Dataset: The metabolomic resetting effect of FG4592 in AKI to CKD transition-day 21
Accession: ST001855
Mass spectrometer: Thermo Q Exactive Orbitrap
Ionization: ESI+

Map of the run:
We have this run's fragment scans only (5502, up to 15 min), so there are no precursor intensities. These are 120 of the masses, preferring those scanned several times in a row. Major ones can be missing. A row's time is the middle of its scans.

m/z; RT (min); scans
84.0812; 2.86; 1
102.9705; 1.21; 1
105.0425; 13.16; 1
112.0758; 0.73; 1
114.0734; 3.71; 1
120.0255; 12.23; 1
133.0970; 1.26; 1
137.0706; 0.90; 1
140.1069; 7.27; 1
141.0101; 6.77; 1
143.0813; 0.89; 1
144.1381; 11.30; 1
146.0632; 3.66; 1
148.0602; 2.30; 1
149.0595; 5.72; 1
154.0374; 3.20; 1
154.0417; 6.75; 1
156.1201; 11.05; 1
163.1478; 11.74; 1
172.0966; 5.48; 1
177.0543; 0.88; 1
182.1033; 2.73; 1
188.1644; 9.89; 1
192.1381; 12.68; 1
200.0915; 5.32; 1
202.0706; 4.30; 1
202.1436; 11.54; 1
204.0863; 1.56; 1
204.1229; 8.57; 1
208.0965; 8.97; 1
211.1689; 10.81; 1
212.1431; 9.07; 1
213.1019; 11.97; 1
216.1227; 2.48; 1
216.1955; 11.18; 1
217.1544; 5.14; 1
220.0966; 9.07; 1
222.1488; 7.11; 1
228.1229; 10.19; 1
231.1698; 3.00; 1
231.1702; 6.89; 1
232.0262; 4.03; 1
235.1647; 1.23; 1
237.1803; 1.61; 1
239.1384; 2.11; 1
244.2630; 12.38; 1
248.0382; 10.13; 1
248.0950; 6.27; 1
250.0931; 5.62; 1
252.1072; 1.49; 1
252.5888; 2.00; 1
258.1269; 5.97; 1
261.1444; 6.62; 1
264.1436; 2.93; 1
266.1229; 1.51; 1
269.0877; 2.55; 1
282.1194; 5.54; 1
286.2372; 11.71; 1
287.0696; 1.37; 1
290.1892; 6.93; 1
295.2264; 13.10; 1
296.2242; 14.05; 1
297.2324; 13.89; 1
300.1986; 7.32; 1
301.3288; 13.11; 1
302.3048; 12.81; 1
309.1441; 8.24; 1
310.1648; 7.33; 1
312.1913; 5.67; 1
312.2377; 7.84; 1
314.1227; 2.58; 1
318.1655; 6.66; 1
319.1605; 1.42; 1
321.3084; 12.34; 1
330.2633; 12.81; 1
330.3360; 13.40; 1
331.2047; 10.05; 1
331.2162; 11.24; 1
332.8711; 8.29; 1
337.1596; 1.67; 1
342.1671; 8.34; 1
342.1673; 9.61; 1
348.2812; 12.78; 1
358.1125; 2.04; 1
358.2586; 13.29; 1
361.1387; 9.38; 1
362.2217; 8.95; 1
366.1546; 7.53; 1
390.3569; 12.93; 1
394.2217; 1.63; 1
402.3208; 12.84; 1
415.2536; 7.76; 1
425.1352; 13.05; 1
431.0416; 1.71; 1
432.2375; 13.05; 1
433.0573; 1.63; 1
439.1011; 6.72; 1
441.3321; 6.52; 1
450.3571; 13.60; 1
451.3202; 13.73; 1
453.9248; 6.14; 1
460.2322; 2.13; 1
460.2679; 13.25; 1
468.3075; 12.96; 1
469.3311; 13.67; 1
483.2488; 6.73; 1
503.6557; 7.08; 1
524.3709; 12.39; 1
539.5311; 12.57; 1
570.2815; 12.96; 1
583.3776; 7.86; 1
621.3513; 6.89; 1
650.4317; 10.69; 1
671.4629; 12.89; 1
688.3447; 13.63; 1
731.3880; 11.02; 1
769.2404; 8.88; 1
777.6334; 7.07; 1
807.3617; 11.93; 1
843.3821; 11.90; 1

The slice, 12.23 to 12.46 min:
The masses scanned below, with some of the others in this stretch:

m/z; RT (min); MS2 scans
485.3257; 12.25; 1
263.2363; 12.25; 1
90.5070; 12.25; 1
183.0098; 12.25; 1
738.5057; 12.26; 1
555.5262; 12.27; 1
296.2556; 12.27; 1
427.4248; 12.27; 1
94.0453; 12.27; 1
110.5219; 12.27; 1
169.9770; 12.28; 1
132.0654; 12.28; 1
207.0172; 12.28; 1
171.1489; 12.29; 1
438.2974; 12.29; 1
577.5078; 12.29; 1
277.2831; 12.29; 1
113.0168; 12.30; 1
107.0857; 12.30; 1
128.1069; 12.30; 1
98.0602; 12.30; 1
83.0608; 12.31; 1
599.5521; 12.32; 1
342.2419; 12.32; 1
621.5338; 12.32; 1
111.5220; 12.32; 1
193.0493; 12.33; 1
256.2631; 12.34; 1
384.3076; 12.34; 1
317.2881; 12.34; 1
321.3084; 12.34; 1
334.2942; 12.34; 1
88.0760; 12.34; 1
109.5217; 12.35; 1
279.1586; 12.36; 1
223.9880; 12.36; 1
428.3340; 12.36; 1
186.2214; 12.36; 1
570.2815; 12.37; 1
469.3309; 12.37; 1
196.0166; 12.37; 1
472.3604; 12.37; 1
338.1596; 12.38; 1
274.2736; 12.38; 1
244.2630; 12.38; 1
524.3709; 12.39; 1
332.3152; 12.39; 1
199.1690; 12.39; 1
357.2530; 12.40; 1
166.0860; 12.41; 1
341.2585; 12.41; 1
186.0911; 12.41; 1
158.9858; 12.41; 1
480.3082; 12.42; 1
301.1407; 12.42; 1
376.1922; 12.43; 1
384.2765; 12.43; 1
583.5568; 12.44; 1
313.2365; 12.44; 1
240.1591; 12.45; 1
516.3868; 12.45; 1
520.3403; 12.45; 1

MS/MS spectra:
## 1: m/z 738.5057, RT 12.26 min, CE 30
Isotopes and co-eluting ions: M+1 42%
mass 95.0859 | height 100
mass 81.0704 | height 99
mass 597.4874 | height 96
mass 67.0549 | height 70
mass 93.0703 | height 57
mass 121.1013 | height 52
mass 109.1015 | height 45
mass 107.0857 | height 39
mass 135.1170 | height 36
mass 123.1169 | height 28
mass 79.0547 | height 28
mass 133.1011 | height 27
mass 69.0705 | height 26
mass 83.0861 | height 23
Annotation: The ion is C41H73NO8P+. Estimated probability 1.00. Class: Glycerophospholipids.
Peaks: 67.0549 C5H7+ | 69.0705 C5H9+ | 79.0547 C6H7+ | 81.0704 C6H9+ | 83.0861 C6H11+ | 93.0703 C7H9+ | 95.0859 C7H11+ | 107.0857 C8H11+ | 109.1015 C8H13+ | 121.1013 C9H13+ | 123.1169 C9H15+ | 133.1011 C10H13+ | 135.1170 C10H15+

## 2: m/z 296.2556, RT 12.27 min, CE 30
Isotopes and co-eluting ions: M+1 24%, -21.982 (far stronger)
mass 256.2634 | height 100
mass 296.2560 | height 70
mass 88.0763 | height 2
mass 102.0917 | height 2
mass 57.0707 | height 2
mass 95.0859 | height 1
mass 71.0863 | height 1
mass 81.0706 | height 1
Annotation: Likely Lauryldiethanolamine, CCCCCCCCCCCCN(CCO)CCO or a close isomer (C16H35NO2, [M+Na]+). Estimated probability 0.80.
Peaks: 256.2634 C16H34NO+ (loss of HNaO) | 296.2560 precursor

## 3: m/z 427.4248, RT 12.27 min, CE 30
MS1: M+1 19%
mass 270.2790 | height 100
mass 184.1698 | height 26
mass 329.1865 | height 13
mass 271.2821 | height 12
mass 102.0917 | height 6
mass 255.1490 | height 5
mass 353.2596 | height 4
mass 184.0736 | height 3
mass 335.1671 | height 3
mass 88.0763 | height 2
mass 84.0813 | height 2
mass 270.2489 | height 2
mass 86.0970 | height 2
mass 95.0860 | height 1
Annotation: Tentative formulas, best first: C26H55N2O2+ 0.75. If right, neutral C26H54N2O2, [M+H]+. Under C26H55N2O2+: assigned product ions: 270.2790 C17H36NO+, 184.1698 C11H22NO+, 102.0917 C5H12NO+. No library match.

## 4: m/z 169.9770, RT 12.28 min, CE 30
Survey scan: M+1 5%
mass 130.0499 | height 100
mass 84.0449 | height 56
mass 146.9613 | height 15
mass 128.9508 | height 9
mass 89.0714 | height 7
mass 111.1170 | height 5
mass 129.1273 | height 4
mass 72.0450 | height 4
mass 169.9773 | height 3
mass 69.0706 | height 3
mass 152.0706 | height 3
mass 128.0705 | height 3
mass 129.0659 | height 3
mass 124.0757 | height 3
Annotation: Probably not a sample metabolite as such: iron adduct ion, FeC4H6N2O2+. Estimated probability 0.97.

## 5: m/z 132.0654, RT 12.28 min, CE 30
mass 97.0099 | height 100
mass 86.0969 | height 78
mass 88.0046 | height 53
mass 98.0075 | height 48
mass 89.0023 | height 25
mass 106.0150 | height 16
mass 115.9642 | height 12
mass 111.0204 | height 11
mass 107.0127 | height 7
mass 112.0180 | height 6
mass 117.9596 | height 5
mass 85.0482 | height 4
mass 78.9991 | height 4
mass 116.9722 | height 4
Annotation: Best ion formula, uncertain: C5H10NO3+. Much of the strong signal is not assigned to this ion. The spectrum may be mixed.

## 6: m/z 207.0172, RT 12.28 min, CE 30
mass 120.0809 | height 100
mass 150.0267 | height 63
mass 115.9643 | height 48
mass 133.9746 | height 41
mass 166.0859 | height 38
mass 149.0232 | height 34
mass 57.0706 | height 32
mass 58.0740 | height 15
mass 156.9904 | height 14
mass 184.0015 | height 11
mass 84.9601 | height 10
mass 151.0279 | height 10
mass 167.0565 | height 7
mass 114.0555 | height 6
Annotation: Low-mass fragments fit 114.0555 C5H8NO2+. No formula scored well. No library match.

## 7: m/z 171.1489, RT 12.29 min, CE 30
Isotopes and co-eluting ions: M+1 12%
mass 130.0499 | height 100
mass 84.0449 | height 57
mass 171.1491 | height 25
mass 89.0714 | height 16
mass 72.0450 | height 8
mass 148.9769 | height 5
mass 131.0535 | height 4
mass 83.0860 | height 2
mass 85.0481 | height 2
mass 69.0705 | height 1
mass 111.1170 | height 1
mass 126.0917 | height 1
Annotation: Best ion formula, uncertain: C9H19N2O+. Much of the strong signal is not assigned to this ion.

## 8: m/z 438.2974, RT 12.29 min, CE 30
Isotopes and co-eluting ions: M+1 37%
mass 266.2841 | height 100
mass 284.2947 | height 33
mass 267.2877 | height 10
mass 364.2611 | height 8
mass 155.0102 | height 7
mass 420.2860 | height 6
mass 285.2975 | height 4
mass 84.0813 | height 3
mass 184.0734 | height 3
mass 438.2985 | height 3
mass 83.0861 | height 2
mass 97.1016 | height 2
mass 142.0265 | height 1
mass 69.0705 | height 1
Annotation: Lipid LPE O-16:1 (C21H44NO6P, [M+H]+), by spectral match. Class: ether lysophosphatidylethanolamine.
Peaks: 83.0861 C6H11+ | 84.0813 C5H10N+ | 97.1016 C7H13+ | 142.0265 C2H9NO4P+ | 155.0102 C3H8O5P+ | 266.2841 C18H36N+ | 284.2947 C18H38NO+ | 364.2611 C18H39NO4P+ (loss of C3H6O2) | 438.2985 precursor

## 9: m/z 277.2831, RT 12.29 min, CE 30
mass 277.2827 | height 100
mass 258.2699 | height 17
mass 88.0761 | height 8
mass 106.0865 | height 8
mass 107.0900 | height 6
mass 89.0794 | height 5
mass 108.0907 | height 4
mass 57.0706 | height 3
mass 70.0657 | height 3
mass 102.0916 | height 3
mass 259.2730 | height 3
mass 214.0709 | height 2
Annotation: Low-mass fragments fit 70.0657 C4H8N+, 57.0706 C4H9+. No formula scored well. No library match.

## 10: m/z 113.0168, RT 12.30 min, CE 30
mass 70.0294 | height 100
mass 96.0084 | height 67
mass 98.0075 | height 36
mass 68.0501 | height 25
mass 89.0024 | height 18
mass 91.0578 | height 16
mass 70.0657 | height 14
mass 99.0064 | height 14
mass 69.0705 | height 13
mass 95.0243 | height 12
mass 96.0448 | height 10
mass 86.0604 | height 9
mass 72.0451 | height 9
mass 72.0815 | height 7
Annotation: No formula scored well. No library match. The spectrum may be mixed.

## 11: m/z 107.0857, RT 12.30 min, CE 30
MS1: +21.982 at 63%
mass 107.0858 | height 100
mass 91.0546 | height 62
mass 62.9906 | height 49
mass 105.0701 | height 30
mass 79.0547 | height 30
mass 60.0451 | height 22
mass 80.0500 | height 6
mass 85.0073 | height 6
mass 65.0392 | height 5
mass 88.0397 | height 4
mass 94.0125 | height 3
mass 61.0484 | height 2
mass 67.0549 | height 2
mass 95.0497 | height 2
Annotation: The ion is C8H11+.

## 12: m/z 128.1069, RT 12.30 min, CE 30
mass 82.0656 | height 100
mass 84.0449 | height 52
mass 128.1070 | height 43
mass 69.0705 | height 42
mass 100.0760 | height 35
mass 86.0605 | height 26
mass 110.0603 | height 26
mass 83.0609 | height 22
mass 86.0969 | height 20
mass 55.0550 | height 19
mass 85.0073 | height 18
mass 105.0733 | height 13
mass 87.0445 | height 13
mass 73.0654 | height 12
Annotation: C7H14NO+; most likely C7H13NO as [M+H]+. No structure assigned. Estimated probability 0.75. The spectrum may be mixed.
Peaks: 55.0550 C4H7+ (loss of C3H7NO) | 69.0705 C5H9+ (loss of C2H5NO) | 73.0654 C4H9O+ (loss of C3H5N) | 82.0656 C5H8N+ (loss of C2H6O) | 84.0449 C4H6NO+ (loss of C3H8) | 86.0605 C4H8NO+ (loss of C3H6) | 86.0969 C5H12N+ (loss of C2H2O) | 100.0760 C5H10NO+ (loss of C2H4) | 128.1070 precursor

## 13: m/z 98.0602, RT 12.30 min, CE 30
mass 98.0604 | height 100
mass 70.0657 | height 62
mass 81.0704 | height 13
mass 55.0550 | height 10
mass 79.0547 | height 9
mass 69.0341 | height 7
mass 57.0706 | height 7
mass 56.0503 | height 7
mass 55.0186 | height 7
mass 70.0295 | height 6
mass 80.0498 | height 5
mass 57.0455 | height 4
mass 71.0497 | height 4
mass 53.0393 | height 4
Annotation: Best ion formula, uncertain: C5H8NO+. Estimated probability 0.66. The spectrum may be mixed.
Peaks: 53.0393 C4H5+ (loss of CH3NO) | 55.0186 C3H3O+ (loss of C2H5N) | 55.0550 C4H7+ (loss of HNCO) | 56.0503 C3H6N+ (loss of C2H2O) | 69.0341 C4H5O+ (loss of CH3N) | 70.0295 C3H4NO+ (loss of C2H4) | 70.0657 C4H8N+ (loss of CO) | 71.0497 C4H7O+ (loss of HCN) | 80.0498 C5H6N+ (loss of H2O) | 98.0604 precursor

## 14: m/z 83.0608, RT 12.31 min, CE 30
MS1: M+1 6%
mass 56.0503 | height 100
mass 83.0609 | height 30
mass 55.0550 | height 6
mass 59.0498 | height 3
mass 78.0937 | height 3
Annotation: [M+H]+ of C4H6N2; best candidate, uncertain: Fomepizole, Cc1cn[nH]c1. Estimated probability 0.53. Class: Azoles.
Structure candidates for C4H6N2 [M+H]+, most likely first: Fomepizole, Cc1cn[nH]c1, p=0.53 | 4-methylimidazole, Cc1cnc[nH]1, p=0.06 | N-methylpyrazole, Cn1cccn1, p=0.03 | other, p=0.38
Peaks: 56.0503 C3H6N+ (loss of HCN) | 83.0609 precursor

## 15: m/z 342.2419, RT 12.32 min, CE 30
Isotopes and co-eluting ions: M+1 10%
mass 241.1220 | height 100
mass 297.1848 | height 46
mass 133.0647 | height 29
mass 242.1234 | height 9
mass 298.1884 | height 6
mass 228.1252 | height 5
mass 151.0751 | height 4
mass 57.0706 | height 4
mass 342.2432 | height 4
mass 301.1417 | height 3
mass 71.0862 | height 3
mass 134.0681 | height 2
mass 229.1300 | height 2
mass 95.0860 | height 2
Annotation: Precursor loses C2H7N to 297.1848. Tentative formulas, best first: C22H32NO2+ 0.83. Under C22H32NO2+: fragment formulas: 297.1848 C20H25O2+, 241.1220 C16H17O2+, 151.0751 C9H11O2+, 133.0647 C9H9O+, 57.0706 C4H9+. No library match.

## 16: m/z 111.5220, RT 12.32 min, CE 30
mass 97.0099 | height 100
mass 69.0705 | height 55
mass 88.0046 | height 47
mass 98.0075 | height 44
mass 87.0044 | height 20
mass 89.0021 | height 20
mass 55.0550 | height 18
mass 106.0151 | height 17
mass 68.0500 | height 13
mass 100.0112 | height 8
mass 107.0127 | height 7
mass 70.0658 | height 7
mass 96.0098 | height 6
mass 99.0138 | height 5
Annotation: No formula scored well. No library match. The spectrum may be mixed.

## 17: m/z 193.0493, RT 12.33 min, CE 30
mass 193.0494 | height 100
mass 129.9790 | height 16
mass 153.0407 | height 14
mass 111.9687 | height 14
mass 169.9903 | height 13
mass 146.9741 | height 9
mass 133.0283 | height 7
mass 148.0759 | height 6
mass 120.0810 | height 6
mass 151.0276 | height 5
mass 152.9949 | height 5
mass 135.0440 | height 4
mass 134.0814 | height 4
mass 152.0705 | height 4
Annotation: Precursor loses C2H4O2 to 133.0283. No formula scored well. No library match.

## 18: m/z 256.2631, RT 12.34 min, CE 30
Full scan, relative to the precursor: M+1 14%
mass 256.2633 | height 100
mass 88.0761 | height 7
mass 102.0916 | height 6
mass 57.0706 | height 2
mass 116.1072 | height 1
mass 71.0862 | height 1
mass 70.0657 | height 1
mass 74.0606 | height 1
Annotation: C16H33NO, [M+H]+: Palmitamide or an isomer (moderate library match). CCCCCCCCCCCCCCCC(N)=O Lipid shorthand: FA 16:0 amide. Branching and double-bond position are not determined by this spectrum. Belongs to Fatty Acyls.
Peaks: 57.0706 C4H9+ | 71.0862 C5H11+ | 74.0606 C3H8NO+ | 88.0761 C4H10NO+ | 102.0916 C5H12NO+ | 116.1072 C6H14NO+ | 256.2633 precursor

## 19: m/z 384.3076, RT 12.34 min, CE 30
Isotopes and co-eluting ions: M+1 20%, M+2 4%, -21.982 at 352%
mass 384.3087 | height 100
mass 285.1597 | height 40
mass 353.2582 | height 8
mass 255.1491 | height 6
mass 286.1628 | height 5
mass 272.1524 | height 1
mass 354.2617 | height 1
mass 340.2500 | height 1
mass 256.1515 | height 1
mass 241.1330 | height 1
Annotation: Best ion formula, uncertain: C20H43NNaO4+. This ion alone may not settle the call.

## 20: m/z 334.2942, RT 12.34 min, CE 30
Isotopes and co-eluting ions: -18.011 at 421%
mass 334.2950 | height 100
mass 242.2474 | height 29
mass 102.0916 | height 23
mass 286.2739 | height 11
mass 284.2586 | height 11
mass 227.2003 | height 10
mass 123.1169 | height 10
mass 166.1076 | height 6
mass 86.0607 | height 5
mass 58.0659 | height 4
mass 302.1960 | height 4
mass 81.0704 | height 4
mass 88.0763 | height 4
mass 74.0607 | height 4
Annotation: Best ion formula, uncertain: C18H40NO4+. Estimated probability 0.68.
Peaks: 58.0659 C3H8N+ | 74.0607 C3H8NO+ | 81.0704 C6H9+ | 86.0607 C4H8NO+ | 88.0763 C4H10NO+ | 102.0916 C5H12NO+ | 123.1169 C9H15+ | 166.1076 C6H16NO4+ | 242.2474 C15H32NO+ (loss of C3H8O3) | 284.2586 C17H34NO2+ | 286.2739 C17H36NO2+ (loss of CH4O2) | 334.2950 precursor

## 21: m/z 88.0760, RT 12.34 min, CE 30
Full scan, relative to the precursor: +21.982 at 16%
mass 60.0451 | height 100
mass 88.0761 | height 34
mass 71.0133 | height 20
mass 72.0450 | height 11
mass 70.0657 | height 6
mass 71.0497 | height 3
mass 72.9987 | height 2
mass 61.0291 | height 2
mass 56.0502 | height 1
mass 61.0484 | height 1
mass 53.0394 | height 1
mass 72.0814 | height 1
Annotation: C4H10NO+; most likely C4H9NO as [M+H]+. No structure assigned. Estimated probability 0.78.
Structure candidates for C4H9NO [M+H]+, most likely first: N-ethylacetamide, CCNC(C)=O, p=0.37 | Butyramide, CCCC(N)=O, p=0.08 | other, p=0.55
Peaks: 60.0451 C2H6NO+ (loss of C2H4) | 70.0657 C4H8N+ (loss of H2O) | 72.0450 C3H6NO+ (loss of CH4) | 88.0761 precursor

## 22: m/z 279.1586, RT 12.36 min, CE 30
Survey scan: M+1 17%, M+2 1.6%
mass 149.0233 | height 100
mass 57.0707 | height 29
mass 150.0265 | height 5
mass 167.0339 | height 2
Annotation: [M+H]+ of C16H22O4; a weak lead is Dibutyl phthalate, CCCCOC(=O)c1ccccc1C(=O)OCCCC or something close to it. Estimated probability 0.55. Class: Benzene and substituted derivatives.
Peaks: 57.0707 C4H9+ | 149.0233 C8H5O3+

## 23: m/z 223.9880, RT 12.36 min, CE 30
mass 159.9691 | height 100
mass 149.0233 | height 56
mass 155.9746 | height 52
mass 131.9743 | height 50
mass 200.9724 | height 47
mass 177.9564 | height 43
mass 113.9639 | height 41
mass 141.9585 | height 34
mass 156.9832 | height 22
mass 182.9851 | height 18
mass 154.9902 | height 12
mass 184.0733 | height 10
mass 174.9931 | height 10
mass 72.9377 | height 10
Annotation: Likely inorganic or metal-containing ion. Estimated probability 0.80.

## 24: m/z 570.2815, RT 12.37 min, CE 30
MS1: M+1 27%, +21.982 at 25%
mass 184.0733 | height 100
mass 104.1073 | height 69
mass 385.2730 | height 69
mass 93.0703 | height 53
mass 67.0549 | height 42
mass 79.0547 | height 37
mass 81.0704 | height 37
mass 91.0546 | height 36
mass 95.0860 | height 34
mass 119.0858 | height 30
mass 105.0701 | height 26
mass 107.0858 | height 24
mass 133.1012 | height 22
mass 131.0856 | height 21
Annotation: Tentatively the lipid LPS 22:6 (C28H44NO9P, [M+H]+). This scan alone may not settle the call. Estimated probability 0.63.
Peaks: 67.0549 C5H7+ | 79.0547 C6H7+ | 81.0704 C6H9+ | 91.0546 C7H7+ | 93.0703 C7H9+ | 95.0860 C7H11+ | 104.1073 C5H14NO+ | 105.0701 C8H9+ | 107.0858 C8H11+ | 119.0858 C9H11+ | 131.0856 C10H11+ | 133.1012 C10H13+ | 184.0733 C5H15NO4P+

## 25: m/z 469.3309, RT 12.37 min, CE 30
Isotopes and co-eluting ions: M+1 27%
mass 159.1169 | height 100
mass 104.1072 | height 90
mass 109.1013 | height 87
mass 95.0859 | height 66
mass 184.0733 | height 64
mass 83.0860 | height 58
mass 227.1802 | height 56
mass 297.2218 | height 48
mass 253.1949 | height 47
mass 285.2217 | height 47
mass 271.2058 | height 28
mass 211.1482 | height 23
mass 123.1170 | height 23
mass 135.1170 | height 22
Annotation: Low-mass fragments fit 159.1169 C12H15+, 135.1170 C10H15+, 123.1170 C9H15+, 109.1013 C8H13+, 104.1072 C5H14NO+, 95.0859 C7H11+, 83.0860 C6H11+. No formula scored well. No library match.

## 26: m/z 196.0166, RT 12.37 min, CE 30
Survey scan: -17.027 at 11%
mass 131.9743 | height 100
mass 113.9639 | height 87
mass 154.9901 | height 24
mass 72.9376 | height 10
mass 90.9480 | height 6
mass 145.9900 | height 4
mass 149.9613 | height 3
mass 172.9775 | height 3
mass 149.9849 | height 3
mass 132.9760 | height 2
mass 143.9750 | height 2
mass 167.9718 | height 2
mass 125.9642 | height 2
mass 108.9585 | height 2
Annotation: Likely inorganic or metal-containing ion. Estimated probability 0.80.

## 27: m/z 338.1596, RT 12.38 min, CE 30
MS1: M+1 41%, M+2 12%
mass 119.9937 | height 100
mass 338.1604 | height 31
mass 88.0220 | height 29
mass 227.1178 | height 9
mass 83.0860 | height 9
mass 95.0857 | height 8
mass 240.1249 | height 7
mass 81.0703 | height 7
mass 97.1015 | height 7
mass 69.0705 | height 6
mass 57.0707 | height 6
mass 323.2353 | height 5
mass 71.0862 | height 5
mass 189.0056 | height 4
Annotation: Best ion formula, uncertain: C17H24NO6+. The call may need more than this one scan. Estimated probability 0.77.
Peaks: 57.0707 C4H9+ | 69.0705 C5H9+ | 71.0862 C5H11+ | 81.0703 C6H9+ | 83.0860 C6H11+ | 95.0857 C7H11+ | 97.1015 C7H13+ | 119.9937 C2H2NO5+ | 338.1604 precursor

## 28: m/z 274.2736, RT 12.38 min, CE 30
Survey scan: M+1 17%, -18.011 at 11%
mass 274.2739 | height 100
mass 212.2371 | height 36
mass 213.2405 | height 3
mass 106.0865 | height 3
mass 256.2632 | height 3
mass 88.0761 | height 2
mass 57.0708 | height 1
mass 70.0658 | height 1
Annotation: [M+H]+ of C16H35NO2; a weak lead is Lauryldiethanolamine, CCCCCCCCCCCCN(CCO)CCO or something close to it. Estimated probability 0.69. Class: Organonitrogen compounds.
Peaks: 88.0761 C4H10NO+ | 106.0865 C4H12NO2+ | 212.2371 C14H30N+ (loss of C2H6O2) | 256.2632 C16H34NO+ (loss of H2O) | 274.2739 precursor

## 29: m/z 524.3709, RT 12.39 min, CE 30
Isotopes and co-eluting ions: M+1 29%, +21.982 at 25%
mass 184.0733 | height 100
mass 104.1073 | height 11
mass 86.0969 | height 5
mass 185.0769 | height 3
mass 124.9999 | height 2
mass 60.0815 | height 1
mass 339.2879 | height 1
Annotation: LPC 18:0, C26H54NO7P, [M+H]+; lysophosphatidylcholine by its class-specific fragments.
Peaks: 86.0969 C5H12N+ | 104.1073 C5H14NO+ | 184.0733 C5H15NO4P+

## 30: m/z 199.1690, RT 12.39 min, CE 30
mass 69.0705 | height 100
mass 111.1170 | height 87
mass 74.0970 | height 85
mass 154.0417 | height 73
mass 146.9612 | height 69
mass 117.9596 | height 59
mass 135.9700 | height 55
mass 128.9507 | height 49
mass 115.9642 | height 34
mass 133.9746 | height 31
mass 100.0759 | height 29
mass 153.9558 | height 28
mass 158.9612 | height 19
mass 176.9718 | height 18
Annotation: The ion is C12H23O2+. Much of the strong signal is not assigned to this ion. The spectrum may be mixed.

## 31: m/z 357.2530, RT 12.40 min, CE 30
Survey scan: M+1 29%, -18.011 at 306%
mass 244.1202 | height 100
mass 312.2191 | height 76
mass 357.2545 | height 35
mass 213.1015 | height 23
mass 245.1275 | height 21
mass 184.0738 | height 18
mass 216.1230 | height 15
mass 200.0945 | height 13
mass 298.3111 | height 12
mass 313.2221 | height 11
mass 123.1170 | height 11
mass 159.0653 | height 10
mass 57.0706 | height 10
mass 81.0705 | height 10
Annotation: Best ion formula, uncertain: C22H33N2O2+. This ion alone may not settle the call. Estimated probability 0.63.
Peaks: 57.0706 C4H9+ | 81.0705 C6H9+ | 123.1170 C9H15+ | 200.0945 C12H12N2O+• | 244.1202 C14H16N2O2+• | 312.2191 C20H28N2O+• | 357.2545 precursor

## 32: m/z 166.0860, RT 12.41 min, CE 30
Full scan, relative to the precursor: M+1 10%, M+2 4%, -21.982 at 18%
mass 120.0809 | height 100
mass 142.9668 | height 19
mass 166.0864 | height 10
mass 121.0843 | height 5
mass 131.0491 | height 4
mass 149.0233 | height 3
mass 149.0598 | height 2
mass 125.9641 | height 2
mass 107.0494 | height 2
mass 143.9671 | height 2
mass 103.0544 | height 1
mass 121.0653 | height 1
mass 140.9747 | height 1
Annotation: The ion is C9H12NO2+. Estimated probability 1.00. Class: Carboxylic acids and derivatives.
Peaks: 120.0809 C8H10N+ (loss of CH2O2) | 166.0864 precursor

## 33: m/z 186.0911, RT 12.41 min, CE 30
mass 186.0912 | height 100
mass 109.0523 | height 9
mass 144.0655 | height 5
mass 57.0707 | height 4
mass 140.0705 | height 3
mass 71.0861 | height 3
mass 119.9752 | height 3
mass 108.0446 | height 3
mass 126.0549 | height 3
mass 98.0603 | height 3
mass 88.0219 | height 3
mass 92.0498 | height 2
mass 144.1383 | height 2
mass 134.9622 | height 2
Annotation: [M+H]+ of C12H11NO; best candidate, uncertain: 4-Hydroxydiphenylamine, Oc1ccc(Nc2ccccc2)cc1. The spectrum may be mixed.

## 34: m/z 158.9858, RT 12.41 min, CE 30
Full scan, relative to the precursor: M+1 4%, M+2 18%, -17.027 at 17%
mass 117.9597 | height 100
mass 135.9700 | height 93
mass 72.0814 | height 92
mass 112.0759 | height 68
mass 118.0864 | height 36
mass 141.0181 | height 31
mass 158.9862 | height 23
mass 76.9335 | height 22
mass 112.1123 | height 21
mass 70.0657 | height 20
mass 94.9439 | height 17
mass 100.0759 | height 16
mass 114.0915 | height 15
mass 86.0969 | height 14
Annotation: No formula scored well. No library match.

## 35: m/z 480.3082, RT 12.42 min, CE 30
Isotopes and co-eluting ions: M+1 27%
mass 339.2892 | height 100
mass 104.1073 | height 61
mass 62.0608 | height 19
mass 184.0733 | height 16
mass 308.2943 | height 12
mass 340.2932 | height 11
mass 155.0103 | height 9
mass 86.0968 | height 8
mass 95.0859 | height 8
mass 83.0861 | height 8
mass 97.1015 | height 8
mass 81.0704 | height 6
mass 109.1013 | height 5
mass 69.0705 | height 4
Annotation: The ion is C23H47NO7P+. Estimated probability 1.00. Class: Glycerophospholipids.
Peaks: 62.0608 C2H8NO+ | 69.0705 C5H9+ | 81.0704 C6H9+ | 83.0861 C6H11+ | 86.0968 C5H12N+ | 95.0859 C7H11+ | 97.1015 C7H13+ | 104.1073 C5H14NO+ | 109.1013 C8H13+ | 155.0103 C3H8O5P+ | 184.0733 C5H15NO4P+ | 308.2943 C20H38NO+ | 339.2892 C21H39O3+

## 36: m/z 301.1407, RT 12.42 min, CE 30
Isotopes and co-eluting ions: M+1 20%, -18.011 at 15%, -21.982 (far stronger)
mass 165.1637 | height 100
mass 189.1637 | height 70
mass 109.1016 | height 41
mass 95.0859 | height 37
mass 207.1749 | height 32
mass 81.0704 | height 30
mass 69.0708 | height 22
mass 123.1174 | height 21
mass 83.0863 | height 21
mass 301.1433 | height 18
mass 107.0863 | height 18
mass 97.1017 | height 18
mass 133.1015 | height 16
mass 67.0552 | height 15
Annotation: Best ion formula, uncertain: C16H22NaO4+. Estimated probability 0.65.
Peaks: 67.0552 C5H7+ | 69.0708 C5H9+ | 81.0704 C6H9+ | 83.0863 C6H11+ | 95.0859 C7H11+ | 97.1017 C7H13+ | 107.0863 C8H11+ | 109.1016 C8H13+ | 123.1174 C9H15+ | 133.1015 C10H13+ | 165.1637 C12H21+ | 189.1637 C14H21+ | 301.1433 precursor

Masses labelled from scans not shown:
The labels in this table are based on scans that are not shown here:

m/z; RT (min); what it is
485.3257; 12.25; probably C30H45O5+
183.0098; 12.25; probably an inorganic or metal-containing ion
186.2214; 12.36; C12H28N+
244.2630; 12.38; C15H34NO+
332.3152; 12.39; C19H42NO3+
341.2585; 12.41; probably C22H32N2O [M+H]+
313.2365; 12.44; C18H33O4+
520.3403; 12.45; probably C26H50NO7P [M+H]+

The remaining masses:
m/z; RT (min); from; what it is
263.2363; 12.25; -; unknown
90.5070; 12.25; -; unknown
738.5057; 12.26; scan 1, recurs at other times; C41H73NO8P+ (perhaps background, or a peak's tail)
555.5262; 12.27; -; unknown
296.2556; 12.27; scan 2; likely Lauryldiethanolamine or an isomer, C16H35NO2 [M+Na]+, usually a lab contaminant
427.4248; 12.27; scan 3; unknown
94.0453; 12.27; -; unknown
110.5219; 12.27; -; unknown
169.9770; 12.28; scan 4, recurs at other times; probably an iron adduct ion (perhaps background, or a peak's tail)
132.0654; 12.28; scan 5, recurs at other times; tentatively C5H10NO3+ (the spectrum may be mixed) (perhaps background, or a peak's tail)
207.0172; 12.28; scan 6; unknown
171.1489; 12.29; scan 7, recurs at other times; tentatively C9H19N2O+ (the spectrum may be mixed) (perhaps background, or a peak's tail)
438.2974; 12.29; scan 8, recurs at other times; putatively LPE O-16:1, C21H44NO6P [M+H]+ (perhaps background, or a peak's tail)
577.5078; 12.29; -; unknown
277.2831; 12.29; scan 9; unknown
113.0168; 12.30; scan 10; unknown
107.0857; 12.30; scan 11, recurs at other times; probably C8H11+ (perhaps background, or a peak's tail)
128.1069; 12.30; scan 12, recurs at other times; probably C7H13NO [M+H]+ (the spectrum may be mixed) (perhaps background, or a peak's tail)
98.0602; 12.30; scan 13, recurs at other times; tentatively C5H8NO+ (the spectrum may be mixed) (perhaps background, or a peak's tail)
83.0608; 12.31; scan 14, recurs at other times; tentatively Fomepizole, C4H6N2 [M+H]+ (perhaps background, or a peak's tail)
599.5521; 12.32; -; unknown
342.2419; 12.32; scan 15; unknown
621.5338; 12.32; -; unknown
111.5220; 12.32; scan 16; unknown
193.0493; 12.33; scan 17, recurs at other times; unknown (perhaps background, or a peak's tail)
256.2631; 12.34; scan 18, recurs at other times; tentatively Palmitamide or an isomer, C16H33NO [M+H]+, usually a lab contaminant (perhaps background, or a peak's tail)
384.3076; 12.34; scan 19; tentatively C20H43NNaO4+
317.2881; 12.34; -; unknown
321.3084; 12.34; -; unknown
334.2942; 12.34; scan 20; tentatively C18H40NO4+
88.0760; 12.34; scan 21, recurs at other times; probably C4H9NO [M+H]+ (perhaps background, or a peak's tail)
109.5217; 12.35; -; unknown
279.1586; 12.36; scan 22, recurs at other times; tentatively Dibutyl phthalate or an isomer, C16H22O4 [M+H]+, usually a lab contaminant (perhaps background, or a peak's tail)
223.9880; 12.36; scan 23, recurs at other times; probably an inorganic or metal-containing ion (perhaps background, or a peak's tail)
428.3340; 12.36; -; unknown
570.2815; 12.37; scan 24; tentatively LPS 22:6, C28H44NO9P [M+H]+
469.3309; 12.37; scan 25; unknown
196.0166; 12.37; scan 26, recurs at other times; probably an inorganic or metal-containing ion (perhaps background, or a peak's tail)
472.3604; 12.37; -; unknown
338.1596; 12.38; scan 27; tentatively C17H24NO6+
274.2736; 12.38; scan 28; tentatively Lauryldiethanolamine or an isomer, C16H35NO2 [M+H]+, usually a lab contaminant
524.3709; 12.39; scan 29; LPC 18:0, C26H54NO7P [M+H]+
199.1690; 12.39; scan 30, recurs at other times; probably C12H23O2+ (the spectrum may be mixed) (perhaps background, or a peak's tail)
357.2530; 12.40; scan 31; tentatively C22H33N2O2+
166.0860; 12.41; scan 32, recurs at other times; C9H12NO2+ (perhaps background, or a peak's tail)
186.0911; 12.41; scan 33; tentatively 4-Hydroxydiphenylamine, C12H11NO [M+H]+ (the spectrum may be mixed), usually a lab contaminant
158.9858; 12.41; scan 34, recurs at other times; unknown (perhaps background, or a peak's tail)
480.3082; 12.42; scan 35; C23H47NO7P+
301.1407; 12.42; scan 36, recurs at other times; tentatively C16H22NaO4+ (perhaps background, or a peak's tail)
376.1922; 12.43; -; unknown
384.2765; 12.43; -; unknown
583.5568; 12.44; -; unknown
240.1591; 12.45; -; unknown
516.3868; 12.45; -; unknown